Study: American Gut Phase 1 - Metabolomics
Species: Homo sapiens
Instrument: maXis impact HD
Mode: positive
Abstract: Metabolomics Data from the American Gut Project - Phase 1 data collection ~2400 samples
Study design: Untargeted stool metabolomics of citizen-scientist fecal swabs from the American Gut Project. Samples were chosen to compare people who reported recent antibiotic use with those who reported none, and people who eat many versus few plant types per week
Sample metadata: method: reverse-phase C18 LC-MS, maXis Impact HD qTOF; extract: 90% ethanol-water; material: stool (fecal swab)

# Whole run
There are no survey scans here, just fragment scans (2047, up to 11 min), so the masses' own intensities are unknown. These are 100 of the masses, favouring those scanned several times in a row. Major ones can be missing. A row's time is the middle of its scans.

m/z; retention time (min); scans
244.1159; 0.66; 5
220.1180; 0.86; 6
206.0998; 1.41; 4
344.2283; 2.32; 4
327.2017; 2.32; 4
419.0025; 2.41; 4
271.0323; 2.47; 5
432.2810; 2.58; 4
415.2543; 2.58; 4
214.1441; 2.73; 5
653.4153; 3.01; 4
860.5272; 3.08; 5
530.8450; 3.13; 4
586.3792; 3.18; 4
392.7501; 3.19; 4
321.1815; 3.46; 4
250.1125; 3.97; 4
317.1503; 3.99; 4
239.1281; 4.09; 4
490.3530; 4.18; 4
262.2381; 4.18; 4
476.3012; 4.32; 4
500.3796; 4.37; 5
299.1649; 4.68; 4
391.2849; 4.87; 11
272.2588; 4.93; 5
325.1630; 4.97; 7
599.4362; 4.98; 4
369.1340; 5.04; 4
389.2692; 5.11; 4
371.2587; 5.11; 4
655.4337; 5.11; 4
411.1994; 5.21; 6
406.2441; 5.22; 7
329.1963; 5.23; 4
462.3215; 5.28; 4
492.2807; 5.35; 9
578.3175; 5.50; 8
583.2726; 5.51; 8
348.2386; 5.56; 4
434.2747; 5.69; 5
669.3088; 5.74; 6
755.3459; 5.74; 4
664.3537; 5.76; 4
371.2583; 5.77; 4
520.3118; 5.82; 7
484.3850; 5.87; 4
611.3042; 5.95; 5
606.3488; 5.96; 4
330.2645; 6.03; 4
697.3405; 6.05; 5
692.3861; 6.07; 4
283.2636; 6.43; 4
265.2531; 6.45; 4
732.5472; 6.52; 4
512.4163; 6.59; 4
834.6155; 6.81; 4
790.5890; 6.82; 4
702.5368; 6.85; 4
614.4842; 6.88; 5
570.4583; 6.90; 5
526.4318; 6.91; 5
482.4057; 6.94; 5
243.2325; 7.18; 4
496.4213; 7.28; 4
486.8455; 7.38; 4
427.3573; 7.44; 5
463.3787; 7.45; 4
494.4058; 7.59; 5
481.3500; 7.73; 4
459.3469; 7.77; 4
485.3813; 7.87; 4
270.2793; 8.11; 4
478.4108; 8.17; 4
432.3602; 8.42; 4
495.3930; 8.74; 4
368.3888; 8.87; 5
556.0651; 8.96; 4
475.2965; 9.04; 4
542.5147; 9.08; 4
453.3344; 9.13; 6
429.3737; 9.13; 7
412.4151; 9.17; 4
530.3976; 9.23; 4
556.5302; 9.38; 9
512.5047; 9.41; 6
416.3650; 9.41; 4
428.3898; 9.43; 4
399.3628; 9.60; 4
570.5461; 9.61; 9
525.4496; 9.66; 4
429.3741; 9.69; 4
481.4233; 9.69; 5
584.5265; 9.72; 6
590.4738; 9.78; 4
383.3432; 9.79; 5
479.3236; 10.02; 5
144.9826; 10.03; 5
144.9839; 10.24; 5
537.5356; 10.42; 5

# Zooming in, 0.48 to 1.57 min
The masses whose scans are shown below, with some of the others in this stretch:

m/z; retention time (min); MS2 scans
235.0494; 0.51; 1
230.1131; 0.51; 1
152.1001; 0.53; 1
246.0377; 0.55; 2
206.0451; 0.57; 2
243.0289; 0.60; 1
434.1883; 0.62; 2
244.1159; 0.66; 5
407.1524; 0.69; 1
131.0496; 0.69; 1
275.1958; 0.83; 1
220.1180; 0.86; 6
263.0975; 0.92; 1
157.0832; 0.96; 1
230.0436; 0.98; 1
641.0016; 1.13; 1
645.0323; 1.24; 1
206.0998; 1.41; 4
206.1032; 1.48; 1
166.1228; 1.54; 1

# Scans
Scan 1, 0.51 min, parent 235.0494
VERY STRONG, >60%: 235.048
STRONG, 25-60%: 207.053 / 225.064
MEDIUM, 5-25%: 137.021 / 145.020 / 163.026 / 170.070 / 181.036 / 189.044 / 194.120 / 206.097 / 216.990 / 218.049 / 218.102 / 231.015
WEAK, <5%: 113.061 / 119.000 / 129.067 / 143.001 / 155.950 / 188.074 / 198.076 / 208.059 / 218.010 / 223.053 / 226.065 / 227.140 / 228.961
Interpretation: Reads as metal adduct ion. This scan alone may not settle the call.

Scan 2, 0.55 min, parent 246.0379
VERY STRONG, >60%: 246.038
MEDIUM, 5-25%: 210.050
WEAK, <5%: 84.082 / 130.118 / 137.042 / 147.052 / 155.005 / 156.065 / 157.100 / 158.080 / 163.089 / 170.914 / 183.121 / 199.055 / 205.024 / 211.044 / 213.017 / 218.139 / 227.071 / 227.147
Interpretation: Tentative composition C10H9NNaO5+. This ion alone may not settle the call.

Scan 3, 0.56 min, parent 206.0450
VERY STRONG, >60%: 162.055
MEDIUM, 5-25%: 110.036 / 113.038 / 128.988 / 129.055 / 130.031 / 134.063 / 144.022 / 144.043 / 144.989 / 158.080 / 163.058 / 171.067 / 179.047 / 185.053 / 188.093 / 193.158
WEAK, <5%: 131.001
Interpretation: Precursor loses CO2 to 162.055. Peaks explained: 162.055 C9H8NO2+, 113.038 C9H5+. Tentative composition C10H8NO4+.

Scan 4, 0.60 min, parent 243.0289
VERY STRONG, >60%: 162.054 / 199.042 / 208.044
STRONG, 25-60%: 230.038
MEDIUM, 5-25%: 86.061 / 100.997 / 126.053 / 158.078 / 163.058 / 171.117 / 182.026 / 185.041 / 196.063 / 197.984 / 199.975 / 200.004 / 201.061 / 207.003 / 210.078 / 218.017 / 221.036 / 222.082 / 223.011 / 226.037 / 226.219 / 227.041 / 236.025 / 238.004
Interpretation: Low-mass fragments fit 86.061 C4H8NO+.

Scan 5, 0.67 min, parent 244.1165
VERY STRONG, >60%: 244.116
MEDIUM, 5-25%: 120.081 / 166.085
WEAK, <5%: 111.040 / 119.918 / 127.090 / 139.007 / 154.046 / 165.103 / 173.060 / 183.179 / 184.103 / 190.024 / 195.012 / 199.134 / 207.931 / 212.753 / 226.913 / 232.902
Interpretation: Tentative composition C11H18NO5+. This scan alone may not settle the call.

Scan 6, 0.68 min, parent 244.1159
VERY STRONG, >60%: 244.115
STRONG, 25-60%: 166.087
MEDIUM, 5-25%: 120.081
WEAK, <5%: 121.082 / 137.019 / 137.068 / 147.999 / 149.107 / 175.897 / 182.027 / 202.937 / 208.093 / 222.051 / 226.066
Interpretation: Low-mass fragments fit 149.107 C9H13N2+, 120.081 C8H10N+.

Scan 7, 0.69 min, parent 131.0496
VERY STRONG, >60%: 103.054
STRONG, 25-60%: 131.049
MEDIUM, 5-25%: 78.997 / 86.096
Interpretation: Precursor loses CO to 103.054. Likely formula C9H6O ([M+H]+, ion C9H7O+).
Structure candidates for C9H8O2 [M+H-H2O]+, most likely first: Cinnamic acid, O=C(O)C=Cc1ccccc1 0.14 | other 0.86

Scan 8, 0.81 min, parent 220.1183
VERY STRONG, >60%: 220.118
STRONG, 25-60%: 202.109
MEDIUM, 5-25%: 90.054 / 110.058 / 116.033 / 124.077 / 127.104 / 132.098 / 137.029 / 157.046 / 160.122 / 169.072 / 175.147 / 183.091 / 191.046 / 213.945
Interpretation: Tentative composition C9H18NO5+.

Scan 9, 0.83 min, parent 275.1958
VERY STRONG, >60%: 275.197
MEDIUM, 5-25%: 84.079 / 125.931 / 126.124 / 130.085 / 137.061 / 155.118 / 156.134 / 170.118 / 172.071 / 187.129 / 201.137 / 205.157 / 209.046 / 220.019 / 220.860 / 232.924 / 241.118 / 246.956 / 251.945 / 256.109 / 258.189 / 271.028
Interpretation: Tentative composition C13H27N2O4+. This scan alone may not settle the call.

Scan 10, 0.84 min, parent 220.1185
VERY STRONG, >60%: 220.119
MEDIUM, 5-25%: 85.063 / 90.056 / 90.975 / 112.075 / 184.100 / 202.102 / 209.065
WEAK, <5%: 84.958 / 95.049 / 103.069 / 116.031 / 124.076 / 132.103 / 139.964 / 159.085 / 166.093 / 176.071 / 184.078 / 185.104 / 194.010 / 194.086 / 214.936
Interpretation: Likely formula C9H17NO5 ([M+H]+, ion C9H18NO5+).

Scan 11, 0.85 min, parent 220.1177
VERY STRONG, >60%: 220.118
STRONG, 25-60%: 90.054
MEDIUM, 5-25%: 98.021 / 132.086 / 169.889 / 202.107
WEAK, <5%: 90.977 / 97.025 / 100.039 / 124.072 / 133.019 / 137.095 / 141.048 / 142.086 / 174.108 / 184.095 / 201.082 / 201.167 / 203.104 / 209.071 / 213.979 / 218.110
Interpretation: Precursor loses H2O to 202.107. Assigned product ions: 202.107 C9H16NO4+, 100.039 C4H6NO2+, 90.054 C3H8NO2+. Likely formula C9H17NO5 ([M+H]+, ion C9H18NO5+).
Structure candidates for C9H17NO5 [M+H]+, most likely first: pantothenic acid, CC(C)(CO)C(O)C(=O)NCCC(=O)O 0.43 | other 0.57

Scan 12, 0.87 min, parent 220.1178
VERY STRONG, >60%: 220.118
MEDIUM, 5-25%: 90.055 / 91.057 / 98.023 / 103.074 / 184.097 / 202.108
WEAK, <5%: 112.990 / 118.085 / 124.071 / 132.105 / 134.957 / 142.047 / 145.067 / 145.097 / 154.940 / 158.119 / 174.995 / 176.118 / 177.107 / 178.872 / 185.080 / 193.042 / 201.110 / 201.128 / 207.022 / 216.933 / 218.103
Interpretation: Precursor loses H2O + NH3 to 185.080, 2 H2O to 184.097. Ion formula C9H18NO5+; adduct and structure open.

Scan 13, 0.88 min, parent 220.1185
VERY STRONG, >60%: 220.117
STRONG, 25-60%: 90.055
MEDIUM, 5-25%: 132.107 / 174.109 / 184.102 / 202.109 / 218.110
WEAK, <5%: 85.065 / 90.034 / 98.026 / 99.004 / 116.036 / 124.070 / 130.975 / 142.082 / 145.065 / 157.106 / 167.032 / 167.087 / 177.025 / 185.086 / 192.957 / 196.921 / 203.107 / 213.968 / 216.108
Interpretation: Assigned product ions: 90.055 C3H8NO2+, 85.065 C5H9O+. Tentatively pantothenic acid, CC(C)(CO)C(O)C(=O)NCCC(=O)O (C9H17NO5, [M+H]+).

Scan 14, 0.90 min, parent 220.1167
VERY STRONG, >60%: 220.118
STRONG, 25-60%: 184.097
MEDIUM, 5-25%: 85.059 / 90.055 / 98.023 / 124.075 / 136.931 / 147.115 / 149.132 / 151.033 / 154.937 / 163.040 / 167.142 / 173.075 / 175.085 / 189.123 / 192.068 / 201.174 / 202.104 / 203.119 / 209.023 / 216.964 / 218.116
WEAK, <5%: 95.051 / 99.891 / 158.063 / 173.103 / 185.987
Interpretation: Ion formula C9H18NO5+; adduct and structure open. This scan alone may not settle the call.

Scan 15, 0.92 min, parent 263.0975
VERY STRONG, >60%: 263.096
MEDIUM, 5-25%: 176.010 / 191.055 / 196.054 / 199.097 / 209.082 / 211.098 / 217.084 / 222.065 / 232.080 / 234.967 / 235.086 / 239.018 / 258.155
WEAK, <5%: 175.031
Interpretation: Tentative composition C12H15N4OS+. This scan alone may not settle the call.

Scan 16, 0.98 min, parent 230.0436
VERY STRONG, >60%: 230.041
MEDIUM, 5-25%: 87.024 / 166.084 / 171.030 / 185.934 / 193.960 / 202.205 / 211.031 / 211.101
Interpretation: Tentative composition C10H9NNaO4+. This ion alone may not settle the call.

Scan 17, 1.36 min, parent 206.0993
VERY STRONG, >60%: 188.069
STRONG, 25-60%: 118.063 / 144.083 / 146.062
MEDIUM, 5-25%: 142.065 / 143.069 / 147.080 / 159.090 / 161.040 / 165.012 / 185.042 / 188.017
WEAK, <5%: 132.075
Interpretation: Precursor loses C2H7N to 161.040.

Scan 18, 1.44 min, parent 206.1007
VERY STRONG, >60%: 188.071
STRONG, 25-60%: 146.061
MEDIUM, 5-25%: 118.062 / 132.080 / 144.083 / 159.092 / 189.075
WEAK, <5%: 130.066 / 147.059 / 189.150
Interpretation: Tentative composition C8H16NO5+. This spectrum alone may not be enough to confirm it. Some main peaks are unassigned, so the spectrum may be mixed.

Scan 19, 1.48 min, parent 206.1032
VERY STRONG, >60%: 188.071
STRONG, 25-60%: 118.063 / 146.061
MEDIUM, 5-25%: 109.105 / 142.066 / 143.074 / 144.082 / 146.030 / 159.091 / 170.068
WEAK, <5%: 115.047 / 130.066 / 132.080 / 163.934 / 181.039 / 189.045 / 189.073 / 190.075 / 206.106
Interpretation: Low-mass fragments fit 159.091 C10H11N2+.

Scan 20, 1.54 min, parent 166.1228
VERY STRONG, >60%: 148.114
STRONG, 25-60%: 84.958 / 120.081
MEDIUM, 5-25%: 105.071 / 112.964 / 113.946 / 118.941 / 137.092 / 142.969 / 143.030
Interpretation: Precursor loses C2H6O to 120.081. Tentative composition C10H16NO+. This scan alone may not settle the call.

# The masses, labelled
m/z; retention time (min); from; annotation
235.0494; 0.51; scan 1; probably a metal adduct ion
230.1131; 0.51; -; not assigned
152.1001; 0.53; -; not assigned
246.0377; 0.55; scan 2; tentatively C10H9NNaO5+
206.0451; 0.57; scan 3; tentatively C10H8NO4+
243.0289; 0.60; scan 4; not assigned
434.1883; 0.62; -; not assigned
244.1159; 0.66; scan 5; tentatively C11H18NO5+
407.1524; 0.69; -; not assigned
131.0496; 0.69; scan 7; probably C9H6O [M+H]+
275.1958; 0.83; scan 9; tentatively C13H27N2O4+
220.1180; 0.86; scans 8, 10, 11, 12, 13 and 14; tentatively pantothenic acid, C9H17NO5 [M+H]+
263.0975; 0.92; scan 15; tentatively C12H15N4OS+
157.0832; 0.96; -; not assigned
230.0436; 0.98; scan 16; tentatively C10H9NNaO4+
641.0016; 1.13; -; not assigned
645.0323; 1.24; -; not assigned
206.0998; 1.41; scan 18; tentatively C8H16NO5+ (the spectrum may be mixed)
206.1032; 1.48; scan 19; not assigned
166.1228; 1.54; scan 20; tentatively C10H16NO+